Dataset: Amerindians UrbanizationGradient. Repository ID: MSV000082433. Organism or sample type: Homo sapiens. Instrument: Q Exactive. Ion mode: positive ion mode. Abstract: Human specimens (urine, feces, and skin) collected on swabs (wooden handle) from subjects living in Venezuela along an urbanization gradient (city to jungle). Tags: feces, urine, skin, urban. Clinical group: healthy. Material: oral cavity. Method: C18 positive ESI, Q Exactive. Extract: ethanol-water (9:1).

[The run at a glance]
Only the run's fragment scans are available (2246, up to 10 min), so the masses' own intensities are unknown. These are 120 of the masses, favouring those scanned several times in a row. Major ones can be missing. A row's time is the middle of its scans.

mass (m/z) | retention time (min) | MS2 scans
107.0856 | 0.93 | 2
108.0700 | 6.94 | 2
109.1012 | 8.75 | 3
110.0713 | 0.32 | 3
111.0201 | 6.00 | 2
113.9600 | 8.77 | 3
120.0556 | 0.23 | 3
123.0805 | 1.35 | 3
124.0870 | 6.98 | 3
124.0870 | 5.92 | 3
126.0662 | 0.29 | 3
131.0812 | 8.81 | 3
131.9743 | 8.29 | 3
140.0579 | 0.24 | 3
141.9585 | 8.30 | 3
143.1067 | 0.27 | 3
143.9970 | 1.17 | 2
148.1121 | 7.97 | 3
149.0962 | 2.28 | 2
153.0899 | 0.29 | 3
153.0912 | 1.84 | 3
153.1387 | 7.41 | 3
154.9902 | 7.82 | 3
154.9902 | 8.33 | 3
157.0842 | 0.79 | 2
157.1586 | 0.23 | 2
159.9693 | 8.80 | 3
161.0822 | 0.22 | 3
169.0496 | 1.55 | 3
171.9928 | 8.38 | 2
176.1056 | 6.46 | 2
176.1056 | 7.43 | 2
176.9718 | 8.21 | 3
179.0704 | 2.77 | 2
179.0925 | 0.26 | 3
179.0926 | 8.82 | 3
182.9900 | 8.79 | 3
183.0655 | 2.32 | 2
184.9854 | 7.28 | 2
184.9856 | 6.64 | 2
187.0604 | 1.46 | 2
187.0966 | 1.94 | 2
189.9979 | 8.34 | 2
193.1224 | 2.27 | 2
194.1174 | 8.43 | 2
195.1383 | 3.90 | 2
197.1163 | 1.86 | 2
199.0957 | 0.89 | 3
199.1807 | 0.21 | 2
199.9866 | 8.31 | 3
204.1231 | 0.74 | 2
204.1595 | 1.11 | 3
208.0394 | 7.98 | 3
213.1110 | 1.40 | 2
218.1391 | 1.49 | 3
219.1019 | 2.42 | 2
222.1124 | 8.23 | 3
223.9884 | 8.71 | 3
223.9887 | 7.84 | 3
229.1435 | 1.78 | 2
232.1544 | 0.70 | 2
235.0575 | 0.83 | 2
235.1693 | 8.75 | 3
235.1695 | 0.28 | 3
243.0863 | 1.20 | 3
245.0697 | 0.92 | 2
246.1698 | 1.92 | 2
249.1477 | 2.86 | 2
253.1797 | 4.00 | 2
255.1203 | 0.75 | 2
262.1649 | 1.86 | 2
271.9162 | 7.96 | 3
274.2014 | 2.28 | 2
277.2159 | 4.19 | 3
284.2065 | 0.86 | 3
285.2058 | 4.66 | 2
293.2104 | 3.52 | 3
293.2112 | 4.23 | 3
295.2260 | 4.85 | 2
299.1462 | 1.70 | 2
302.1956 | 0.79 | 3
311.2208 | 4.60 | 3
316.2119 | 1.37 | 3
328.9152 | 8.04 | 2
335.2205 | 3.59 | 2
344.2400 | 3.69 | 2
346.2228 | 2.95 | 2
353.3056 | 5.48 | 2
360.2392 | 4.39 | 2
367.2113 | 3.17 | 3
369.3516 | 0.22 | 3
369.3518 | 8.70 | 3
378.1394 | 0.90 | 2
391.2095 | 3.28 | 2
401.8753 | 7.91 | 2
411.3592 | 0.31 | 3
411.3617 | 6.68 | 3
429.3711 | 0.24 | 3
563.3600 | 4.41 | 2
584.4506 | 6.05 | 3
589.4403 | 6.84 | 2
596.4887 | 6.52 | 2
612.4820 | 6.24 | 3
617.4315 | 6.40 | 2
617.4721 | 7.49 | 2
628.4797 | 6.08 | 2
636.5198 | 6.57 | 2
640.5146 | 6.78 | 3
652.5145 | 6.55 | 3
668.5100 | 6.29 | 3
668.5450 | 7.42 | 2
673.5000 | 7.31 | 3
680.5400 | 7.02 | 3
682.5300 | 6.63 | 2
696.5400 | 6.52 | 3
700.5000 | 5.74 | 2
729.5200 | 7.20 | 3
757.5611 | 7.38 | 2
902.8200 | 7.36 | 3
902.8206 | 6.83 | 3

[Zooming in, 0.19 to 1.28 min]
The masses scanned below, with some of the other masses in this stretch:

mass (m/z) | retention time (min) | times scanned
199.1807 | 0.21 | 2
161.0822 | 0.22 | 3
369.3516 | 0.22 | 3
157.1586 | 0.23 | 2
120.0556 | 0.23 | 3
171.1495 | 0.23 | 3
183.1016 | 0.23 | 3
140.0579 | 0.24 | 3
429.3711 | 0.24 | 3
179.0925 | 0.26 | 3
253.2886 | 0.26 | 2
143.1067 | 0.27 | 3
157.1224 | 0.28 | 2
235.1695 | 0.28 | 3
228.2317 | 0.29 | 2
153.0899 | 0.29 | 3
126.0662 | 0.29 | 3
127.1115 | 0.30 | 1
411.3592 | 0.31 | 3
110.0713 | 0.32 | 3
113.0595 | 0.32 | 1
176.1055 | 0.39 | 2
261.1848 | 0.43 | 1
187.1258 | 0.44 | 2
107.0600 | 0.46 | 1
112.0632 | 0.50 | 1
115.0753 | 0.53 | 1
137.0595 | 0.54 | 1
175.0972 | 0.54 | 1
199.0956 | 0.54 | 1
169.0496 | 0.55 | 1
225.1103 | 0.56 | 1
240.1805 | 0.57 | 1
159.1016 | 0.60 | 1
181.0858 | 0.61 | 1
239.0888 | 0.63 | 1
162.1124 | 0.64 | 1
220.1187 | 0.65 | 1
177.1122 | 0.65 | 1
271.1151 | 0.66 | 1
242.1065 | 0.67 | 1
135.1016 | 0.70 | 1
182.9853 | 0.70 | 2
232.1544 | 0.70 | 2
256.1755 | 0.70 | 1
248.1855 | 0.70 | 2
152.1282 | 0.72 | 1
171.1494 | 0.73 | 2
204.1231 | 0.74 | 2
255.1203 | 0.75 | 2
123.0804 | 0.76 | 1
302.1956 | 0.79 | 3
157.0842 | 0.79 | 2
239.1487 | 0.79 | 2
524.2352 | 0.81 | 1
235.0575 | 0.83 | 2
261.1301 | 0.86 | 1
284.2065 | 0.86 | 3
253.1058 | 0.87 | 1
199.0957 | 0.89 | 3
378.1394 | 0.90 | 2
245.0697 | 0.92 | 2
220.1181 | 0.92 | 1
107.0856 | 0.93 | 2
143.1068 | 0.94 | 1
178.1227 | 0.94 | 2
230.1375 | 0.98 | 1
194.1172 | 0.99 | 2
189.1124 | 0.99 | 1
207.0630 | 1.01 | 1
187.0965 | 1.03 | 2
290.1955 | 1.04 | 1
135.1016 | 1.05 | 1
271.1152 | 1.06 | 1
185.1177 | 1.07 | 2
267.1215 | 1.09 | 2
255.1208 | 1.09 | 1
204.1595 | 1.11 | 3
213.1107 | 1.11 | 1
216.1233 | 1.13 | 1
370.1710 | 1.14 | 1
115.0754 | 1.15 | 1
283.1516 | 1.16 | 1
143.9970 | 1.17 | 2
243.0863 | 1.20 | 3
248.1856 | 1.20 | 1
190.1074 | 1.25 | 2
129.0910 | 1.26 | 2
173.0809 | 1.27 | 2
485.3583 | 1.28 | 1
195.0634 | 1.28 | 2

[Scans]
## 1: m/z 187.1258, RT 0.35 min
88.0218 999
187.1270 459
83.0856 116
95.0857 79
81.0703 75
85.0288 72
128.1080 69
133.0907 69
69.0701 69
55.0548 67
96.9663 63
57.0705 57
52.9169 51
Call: Likely 3-cyclohexyl-1,1-dimethylthiourea, CN(C)C(=S)NC1CCCCC1 (C9H18N2S, [M+H]+). Confidence 0.74.
Structure candidates for C9H18N2S [M+H]+, most likely first: 3-cyclohexyl-1,1-dimethylthiourea, CN(C)C(=S)NC1CCCCC1: 74%; other: 26%

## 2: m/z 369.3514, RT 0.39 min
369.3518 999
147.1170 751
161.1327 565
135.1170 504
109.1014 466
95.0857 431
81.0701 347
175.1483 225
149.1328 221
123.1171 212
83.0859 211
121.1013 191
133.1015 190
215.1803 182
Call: The ion is C27H45+. Confidence 1.00.

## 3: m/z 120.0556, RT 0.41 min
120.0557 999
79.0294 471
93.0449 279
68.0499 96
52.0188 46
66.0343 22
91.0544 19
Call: The ion is C6H6N3+. Confidence 1.00.

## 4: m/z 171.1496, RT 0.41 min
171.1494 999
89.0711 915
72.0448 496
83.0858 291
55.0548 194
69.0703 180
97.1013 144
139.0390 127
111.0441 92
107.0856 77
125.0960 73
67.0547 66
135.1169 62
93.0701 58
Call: C9H19N2O+; most likely C9H18N2O as [M+H]+. No structure assigned. Confidence 0.86.
Structure candidates for C9H18N2O [M+H]+, most likely first: 3-Cyclohexyl-1,1-dimethylurea, CN(C)C(=O)NC1CCCCC1: 30%; other: 70%

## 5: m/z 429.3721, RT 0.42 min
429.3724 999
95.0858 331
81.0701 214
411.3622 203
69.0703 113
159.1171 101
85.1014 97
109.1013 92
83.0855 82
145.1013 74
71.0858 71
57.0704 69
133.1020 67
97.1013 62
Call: The ion is C29H49O2+. Confidence 1.00.

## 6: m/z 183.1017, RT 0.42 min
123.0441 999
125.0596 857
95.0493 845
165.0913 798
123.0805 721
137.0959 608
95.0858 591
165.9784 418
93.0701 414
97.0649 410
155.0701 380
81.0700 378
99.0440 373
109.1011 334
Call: The ion is C10H15O3+. Confidence 1.00.

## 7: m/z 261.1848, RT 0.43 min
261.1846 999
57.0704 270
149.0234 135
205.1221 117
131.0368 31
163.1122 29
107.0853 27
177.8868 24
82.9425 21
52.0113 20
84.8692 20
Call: The ion is C17H25O2+. Confidence 0.99.
Structure candidates for C17H24O2 [M+H]+, most likely first: 1-(3,5-ditert-butyl-4-hydroxyphenyl)prop-2-en-1-one, C=CC(=O)c1cc(C(C)(C)C)c(O)c(C(C)(C)C)c1: 6%; 3-(3,5-ditert-butyl-4-hydroxyphenyl)prop-1-en-1-one, CC(C)(C)c1cc(CC=C=O)cc(C(C)(C)C)c1O: 5%; CC(=O)c1cc(C(C)(C)C)c(C=O)c(C(C)(C)C)c1 (in silico): 3%; other: 86%

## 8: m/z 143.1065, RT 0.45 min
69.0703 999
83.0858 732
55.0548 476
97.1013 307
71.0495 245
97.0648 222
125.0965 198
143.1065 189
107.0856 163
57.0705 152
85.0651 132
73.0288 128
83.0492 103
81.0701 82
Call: C8H15O2+; most likely C8H14O2 as [M+H]+. No structure assigned. Confidence 0.81.
Structure candidates for C8H14O2 [M+H]+, most likely first: CCCC1CCCC(=O)O1: 10%; other: 90%

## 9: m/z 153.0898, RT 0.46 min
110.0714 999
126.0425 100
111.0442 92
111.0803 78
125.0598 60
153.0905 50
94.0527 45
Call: C9H13O2+; most likely C9H12O2 as [M+H]+. No structure assigned.

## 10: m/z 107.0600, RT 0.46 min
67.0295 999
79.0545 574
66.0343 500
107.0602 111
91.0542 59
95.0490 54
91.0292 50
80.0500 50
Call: The ion is C6H7N2+. Confidence 1.00.

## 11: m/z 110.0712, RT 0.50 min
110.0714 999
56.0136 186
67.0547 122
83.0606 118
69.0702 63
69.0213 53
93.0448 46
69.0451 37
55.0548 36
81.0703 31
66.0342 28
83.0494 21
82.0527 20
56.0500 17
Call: Losses from the precursor: NH3 to 93.0448, HCN to 83.0606. C5H8N3+; most likely C5H7N3 as [M+H]+. No structure assigned.

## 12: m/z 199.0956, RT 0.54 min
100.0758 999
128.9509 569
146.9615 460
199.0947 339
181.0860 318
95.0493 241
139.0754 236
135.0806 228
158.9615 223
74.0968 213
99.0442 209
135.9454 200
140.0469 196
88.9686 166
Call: Losses from the precursor: H2O to 181.0860, C2H4O2 to 139.0754. The ion is C10H15O4+. This scan alone may not settle the call. Some main peaks are unassigned, so the spectrum may be mixed.

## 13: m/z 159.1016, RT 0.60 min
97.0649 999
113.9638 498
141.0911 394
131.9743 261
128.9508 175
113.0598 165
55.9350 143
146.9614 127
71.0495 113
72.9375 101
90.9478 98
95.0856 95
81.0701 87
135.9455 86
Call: C8H15O3+; most likely C8H14O3 as [M+H]+. No structure assigned. Confidence 0.96.

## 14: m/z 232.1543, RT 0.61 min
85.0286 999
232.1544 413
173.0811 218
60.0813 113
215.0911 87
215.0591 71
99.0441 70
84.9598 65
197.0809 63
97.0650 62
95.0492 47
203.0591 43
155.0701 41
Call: [M+H]+ of CAR 4:0, C11H21NO4 (rule-based lipid annotation).

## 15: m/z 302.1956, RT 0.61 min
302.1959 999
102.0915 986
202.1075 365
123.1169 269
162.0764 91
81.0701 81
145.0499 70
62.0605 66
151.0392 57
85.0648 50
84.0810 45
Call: Tentatively CC1(C)CC(OC(=O)CCC(=O)O)CC(C)(C)N1CCO or a related isomer (C15H27NO5, [M+H]+). Confidence 0.51.

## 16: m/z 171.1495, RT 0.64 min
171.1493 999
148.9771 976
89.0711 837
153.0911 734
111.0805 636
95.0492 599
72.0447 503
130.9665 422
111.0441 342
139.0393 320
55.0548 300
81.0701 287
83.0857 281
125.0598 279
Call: The ion is C9H19N2O+. This scan alone may not settle the call.

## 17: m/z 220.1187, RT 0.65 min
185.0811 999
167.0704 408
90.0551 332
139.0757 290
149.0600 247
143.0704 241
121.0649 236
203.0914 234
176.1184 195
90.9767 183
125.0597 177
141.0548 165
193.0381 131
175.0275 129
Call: Losses from the precursor: NH3 to 203.0914, H2O + NH3 to 185.0811. Tentative composition C9H18NO5+. This scan alone may not settle the call. Confidence 0.80.

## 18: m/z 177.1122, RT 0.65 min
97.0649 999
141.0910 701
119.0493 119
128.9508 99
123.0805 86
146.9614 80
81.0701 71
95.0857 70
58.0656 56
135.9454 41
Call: C8H17O4+; most likely C8H16O4 as [M+H]+. No structure assigned. Confidence 0.96.
Structure candidates for C8H16O4 [M+H]+, most likely first: CC(O)C1(O)CCC(O)OC1C (in silico): 18%; 2,3-Dihydropyrenophorolic acid, CC(O)CCC(O)CCC(=O)O: 4%; other: 78%

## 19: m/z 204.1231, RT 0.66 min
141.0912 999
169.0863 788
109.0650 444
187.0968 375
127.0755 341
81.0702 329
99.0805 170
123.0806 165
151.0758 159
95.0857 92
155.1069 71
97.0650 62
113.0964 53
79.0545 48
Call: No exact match. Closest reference: gamma-Octanolactone, CCCCC1CCC(=O)O1 ([M+NH4]+ 160.1332), shifted by +43.9898 (+CO2). 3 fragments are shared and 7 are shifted. Formula C9H14O4, [M+NH4]+. The link is tentative.

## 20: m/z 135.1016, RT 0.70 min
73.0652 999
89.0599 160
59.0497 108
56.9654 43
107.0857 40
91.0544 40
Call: The ion is C6H15O3+. Confidence 1.00. Class: Organooxygen compounds.

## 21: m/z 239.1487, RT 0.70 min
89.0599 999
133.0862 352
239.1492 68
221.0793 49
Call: The ion is C10H23O6+. Confidence 1.00. Class: Organooxygen compounds. May be an in-source fragment.

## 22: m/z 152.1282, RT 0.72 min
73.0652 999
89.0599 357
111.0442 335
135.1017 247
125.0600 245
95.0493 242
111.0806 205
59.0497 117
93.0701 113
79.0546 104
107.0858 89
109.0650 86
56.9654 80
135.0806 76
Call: Losses from the precursor: NH3 to 135.1017. Tentatively 2-(2-Ethoxyethoxy)ethanol, CCOCCOCCO (C6H14O3, [M+NH4]+). Confidence 0.63.
Structure candidates for C6H14O3 [M+NH4]+, most likely first: 2-(2-Ethoxyethoxy)ethanol, CCOCCOCCO: 63%; other: 37%

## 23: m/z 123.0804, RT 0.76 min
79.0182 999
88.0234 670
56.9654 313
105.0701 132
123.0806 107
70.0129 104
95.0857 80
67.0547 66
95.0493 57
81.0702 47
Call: C8H11O+; most likely C8H10O as [M+H]+. No structure assigned. Confidence 0.98.

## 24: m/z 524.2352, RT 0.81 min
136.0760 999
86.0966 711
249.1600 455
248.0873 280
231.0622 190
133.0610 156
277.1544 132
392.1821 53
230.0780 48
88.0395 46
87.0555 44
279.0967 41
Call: C23H34N5O9+; most likely C23H33N5O9 as [M+H]+. No structure assigned. Confidence 1.00. Class: Polypeptides.
Structure candidates for C23H33N5O9 [M+H]+, most likely first: CCC(C)C(N)C(=O)NC(Cc1ccc(O)cc1)C(=O)NC(CC(=O)O)C(=O)NC(CC(N)=O)C(=O)O (in silico): 7%; CC(C)CC(N)C(=O)NC(Cc1ccc(O)cc1)C(=O)NC(CC(=O)O)C(=O)NC(CC(N)=O)C(=O)O (in silico): 6%; other: 87%

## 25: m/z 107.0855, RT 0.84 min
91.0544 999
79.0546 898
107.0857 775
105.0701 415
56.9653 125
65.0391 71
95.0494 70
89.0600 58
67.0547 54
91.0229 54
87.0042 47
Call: The ion is C8H11+. May be an in-source fragment. Confidence 1.00.

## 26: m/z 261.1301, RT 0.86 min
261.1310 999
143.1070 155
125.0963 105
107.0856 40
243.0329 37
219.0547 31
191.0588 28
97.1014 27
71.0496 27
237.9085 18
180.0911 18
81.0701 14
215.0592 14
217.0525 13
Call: Tentatively pentaethylene glycol, OCCOCCOCCOCCOCCO (C10H22O6, [M+Na]+). This ion alone may not settle the call. Confidence 0.51.

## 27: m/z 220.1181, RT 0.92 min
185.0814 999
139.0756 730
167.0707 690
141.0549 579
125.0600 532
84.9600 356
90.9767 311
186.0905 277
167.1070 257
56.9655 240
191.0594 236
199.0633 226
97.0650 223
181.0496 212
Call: C9H18NO5+; most likely C9H14O5 as [M+NH4]+. No structure assigned. Confidence 0.92.

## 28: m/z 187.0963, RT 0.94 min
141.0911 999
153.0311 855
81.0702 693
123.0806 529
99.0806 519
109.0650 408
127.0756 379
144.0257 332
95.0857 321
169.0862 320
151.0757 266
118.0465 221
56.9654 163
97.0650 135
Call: C9H15O4+; most likely C9H14O4 as [M+H]+. No structure assigned. Confidence 0.96.

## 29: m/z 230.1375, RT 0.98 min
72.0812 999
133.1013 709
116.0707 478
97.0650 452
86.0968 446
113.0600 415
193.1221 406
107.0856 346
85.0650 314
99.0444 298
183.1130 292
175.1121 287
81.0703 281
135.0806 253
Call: The ion is C11H20NO4+. Confidence 1.00.

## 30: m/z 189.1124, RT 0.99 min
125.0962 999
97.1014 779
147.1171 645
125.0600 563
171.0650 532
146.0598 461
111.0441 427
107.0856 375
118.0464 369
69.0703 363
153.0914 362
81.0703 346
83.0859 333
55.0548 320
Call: C9H17O4+; most likely C9H16O4 as [M+H]+. No structure assigned. Confidence 0.94.

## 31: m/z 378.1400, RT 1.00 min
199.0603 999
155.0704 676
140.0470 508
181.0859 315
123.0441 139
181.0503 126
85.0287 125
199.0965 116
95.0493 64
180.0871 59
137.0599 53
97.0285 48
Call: [M+NH4]+ of C15H20O10: Glucosyringic acid, COc1cc(C(=O)O)cc(OC)c1OC1OC(CO)C(O)C(O)C1O, or an isomer much like it. Confidence 0.94. Class: Tannins.
Structure candidates for C15H20O10 [M+NH4]+, most likely first: Glucosyringic acid, COc1cc(C(=O)O)cc(OC)c1OC1OC(CO)C(O)C(O)C1O: 35%; Benzoic acid + 1O, 2MeO, O-Hex, COc1cc(C(=O)OC2OC(CO)C(O)C(O)C2O)cc(OC)c1O: 18%; other: 47%

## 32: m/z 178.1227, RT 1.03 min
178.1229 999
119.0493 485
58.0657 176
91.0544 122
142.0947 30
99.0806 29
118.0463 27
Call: The ion is C11H16NO+. Confidence 1.00.
Structure candidates for C11H16NO [M]+, most likely first: (3-formylphenyl)methyl-trimethylazanium, C[N+](C)(C)Cc1cccc(C=O)c1: 30%; (2-formylphenyl)methyl-trimethylazanium, C[N+](C)(C)Cc1ccccc1C=O: 27%; trimethyl(phenacyl)azanium, C[N+](C)(C)CC(=O)c1ccccc1: 16%; (4-formylphenyl)methyl-trimethylazanium, C[N+](C)(C)Cc1ccc(C=O)cc1: 4%; other: 23%

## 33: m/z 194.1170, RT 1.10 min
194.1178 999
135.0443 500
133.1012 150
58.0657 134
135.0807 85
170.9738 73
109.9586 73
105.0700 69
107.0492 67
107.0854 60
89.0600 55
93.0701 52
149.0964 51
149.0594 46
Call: The ion is C11H16NO2+. Confidence 1.00.

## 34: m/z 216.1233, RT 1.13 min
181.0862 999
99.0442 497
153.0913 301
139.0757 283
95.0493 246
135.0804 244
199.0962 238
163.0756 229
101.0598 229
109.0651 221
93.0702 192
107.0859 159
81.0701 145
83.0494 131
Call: The ion is C10H18NO4+. Confidence 1.00.

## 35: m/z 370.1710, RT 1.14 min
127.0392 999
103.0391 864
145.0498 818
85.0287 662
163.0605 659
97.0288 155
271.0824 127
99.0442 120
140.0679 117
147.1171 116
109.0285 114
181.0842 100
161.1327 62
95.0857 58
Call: C14H28NO10+; most likely C14H24O10 as [M+NH4]+. No structure assigned. Confidence 0.99. Class: Saccharolipids.
Structure candidates for C14H24O10 [M+NH4]+, most likely first: CCOC1OC(COC(=O)CC(C)(O)CC(=O)O)C(O)C(O)C1O: 23%; CCOC1OC(CO)C(OC(=O)CC(C)(O)CC(=O)O)C(O)C1O: 7%; other: 70%

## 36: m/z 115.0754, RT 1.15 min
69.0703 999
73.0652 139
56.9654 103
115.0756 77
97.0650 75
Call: C6H11O2+; most likely C6H10O2 as [M+H]+. No structure assigned. Confidence 0.96. Class: Lactones.
Structure candidates for C6H10O2 [M+H]+, most likely first: Caprolactone, O=C1CCCCCO1: 13%; 5-Hexanolide, CC1CCCC(=O)O1: 5%; Gamma-Caprolactone, CCC1CCC(=O)O1: 4%; other: 78%

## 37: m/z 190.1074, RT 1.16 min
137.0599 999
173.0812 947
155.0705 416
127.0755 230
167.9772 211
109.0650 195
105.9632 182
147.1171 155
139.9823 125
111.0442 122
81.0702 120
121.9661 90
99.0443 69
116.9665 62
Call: C8H16NO4+; most likely C8H12O4 as [M+NH4]+. No structure assigned. Confidence 0.93.

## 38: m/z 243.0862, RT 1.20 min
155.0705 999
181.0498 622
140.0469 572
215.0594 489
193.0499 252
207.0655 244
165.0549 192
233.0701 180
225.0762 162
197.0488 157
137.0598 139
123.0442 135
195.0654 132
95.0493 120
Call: C11H15O6+; most likely C11H14O6 as [M+H]+. No structure assigned. Confidence 0.98. Class: Organooxygen compounds.
Structure candidates for C11H14O6 [M+H]+, most likely first: 2,3-dihydroxy-1-(4-hydroxy-3,5-dimethoxyphenyl)propan-1-one, COc1cc(C(=O)C(O)CO)cc(OC)c1O: 48%; methyl 2-hydroxy-2-(4-hydroxy-3,5-dimethoxyphenyl)acetate, COC(=O)C(O)c1cc(OC)c(O)c(OC)c1: 4%; other: 48%

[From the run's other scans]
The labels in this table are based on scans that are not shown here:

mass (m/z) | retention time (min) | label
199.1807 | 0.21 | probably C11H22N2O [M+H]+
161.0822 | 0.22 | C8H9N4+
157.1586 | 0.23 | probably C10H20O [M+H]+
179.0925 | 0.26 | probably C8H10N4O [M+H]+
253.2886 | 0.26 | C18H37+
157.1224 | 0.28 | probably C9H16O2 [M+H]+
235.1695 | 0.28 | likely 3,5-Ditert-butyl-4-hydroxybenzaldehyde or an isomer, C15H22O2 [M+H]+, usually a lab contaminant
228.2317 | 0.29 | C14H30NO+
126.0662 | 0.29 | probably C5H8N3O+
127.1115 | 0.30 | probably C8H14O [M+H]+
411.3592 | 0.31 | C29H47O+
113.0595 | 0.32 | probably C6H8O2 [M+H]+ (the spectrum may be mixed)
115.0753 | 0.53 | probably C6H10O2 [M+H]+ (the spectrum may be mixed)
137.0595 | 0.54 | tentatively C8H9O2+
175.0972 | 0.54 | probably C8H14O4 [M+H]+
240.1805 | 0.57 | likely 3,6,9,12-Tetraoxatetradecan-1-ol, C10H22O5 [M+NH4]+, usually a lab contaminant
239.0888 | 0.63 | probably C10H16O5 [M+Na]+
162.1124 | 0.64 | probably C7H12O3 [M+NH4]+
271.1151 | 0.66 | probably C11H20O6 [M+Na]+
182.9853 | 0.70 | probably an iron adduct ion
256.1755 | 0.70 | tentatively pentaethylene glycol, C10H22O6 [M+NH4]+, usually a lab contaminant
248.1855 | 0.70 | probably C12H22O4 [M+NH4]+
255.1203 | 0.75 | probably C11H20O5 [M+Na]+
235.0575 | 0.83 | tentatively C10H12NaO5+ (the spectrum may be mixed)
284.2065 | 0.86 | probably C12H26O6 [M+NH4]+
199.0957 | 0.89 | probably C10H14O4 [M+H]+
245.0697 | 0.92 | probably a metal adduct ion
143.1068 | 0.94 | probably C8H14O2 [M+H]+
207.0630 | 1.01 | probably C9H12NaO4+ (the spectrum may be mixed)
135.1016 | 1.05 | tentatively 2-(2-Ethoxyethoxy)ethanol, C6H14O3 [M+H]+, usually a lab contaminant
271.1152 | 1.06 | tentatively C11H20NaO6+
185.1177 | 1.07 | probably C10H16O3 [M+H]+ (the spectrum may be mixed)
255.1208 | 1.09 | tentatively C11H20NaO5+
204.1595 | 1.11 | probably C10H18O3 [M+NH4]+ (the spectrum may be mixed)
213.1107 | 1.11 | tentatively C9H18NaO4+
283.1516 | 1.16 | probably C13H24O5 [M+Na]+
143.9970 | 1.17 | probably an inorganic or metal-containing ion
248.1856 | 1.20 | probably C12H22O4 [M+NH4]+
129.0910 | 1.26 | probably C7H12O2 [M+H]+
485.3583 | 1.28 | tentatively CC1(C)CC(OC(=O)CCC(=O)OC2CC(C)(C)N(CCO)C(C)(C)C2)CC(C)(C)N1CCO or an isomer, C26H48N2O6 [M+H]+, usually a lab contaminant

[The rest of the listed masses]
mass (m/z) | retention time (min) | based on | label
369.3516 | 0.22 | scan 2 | C27H45+
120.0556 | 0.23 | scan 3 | C6H6N3+
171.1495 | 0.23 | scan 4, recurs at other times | probably C9H18N2O [M+H]+ (perhaps background, or a peak's tail)
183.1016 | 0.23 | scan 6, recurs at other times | C10H15O3+ (perhaps background, or a peak's tail)
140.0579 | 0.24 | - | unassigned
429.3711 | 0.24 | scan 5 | C29H49O2+
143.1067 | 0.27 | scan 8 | probably C8H14O2 [M+H]+
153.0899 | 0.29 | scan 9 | probably C9H12O2 [M+H]+
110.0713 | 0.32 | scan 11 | probably C5H7N3 [M+H]+
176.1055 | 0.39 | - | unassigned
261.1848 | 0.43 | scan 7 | C17H25O2+
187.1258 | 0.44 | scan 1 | likely 3-cyclohexyl-1,1-dimethylthiourea, C9H18N2S [M+H]+
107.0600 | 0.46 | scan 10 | C6H7N2+
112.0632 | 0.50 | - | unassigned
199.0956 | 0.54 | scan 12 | probably C10H15O4+ (the spectrum may be mixed)
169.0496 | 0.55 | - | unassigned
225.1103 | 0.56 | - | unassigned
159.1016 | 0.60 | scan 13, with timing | probably [M+H-H2O]+ of the molecule that gives 177.1122 (C8H16O4)
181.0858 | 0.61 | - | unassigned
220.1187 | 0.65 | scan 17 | tentatively C9H18NO5+
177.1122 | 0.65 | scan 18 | probably C8H16O4 [M+H]+
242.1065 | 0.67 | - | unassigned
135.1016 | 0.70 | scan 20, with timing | probably [M+H]+ of the molecule that gives 152.1282 (tentatively 2-(2-Ethoxyethoxy)ethanol), usually a lab contaminant
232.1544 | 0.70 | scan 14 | CAR 4:0, C11H21NO4 [M+H]+
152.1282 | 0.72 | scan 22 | tentatively 2-(2-Ethoxyethoxy)ethanol, C6H14O3 [M+NH4]+, usually a lab contaminant
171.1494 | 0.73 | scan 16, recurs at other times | probably C9H19N2O+ (perhaps background, or a peak's tail)
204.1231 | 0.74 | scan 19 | probably C9H14O4 [M+NH4]+
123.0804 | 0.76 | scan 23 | probably C8H10O [M+H]+
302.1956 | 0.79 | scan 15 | tentatively CC1(C)CC(OC(=O)CCC(=O)O)CC(C)(C)N1CCO or an isomer, C15H27NO5 [M+H]+, usually a lab contaminant
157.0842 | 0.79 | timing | probably [M+Na]+ of the molecule that gives 152.1282 (tentatively 2-(2-Ethoxyethoxy)ethanol), usually a lab contaminant
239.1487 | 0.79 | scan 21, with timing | probably [M+H]+ of the molecule that gives 261.1301 (tentatively pentaethylene glycol), usually a lab contaminant
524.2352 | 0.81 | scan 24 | probably C23H33N5O9 [M+H]+
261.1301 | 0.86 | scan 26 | tentatively pentaethylene glycol, C10H22O6 [M+Na]+, usually a lab contaminant
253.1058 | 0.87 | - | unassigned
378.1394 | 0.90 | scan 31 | Glucosyringic acid or an isomer, C15H20O10 [M+NH4]+
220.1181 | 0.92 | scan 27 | probably C9H14O5 [M+NH4]+
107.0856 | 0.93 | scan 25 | C8H11+
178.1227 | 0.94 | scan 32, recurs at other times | C11H16NO+ (perhaps background, or a peak's tail)
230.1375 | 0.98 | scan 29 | C11H20NO4+
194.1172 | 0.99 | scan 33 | C11H16NO2+
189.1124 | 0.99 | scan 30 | probably C9H16O4 [M+H]+
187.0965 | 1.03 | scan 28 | probably C9H14O4 [M+H]+
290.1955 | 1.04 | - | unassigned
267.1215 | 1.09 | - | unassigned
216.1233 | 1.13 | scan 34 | C10H18NO4+
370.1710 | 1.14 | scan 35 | probably C14H24O10 [M+NH4]+
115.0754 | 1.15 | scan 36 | probably C6H10O2 [M+H]+
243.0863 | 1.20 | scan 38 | probably C11H14O6 [M+H]+
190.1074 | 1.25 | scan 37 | probably C8H12O4 [M+NH4]+
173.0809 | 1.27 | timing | probably [M+H]+ of the molecule that gives 190.1074 (C8H12O4)
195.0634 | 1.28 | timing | probably [M+Na]+ of the molecule that gives 190.1074 (C8H12O4)

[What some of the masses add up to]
- At 0.65 min, 2 masses probably come from one molecule, C8H16O4: 177.1122 [M+H]+ and 159.1016 [M+H-H2O]+.
- At 0.72 min, 3 masses probably come from one molecule, tentatively 2-(2-Ethoxyethoxy)ethanol (C6H14O3), usually a lab contaminant: 152.1282 [M+NH4]+, 135.1016 [M+H]+ and 157.0842 [M+Na]+.
- At 0.86 min, 2 masses probably come from one molecule, tentatively pentaethylene glycol (C10H22O6), usually a lab contaminant: 261.1301 [M+Na]+ and 239.1487 [M+H]+.
- At 1.25 min, 3 masses probably come from one molecule, C8H12O4: 190.1074 [M+NH4]+, 173.0809 [M+H]+ and 195.0634 [M+Na]+.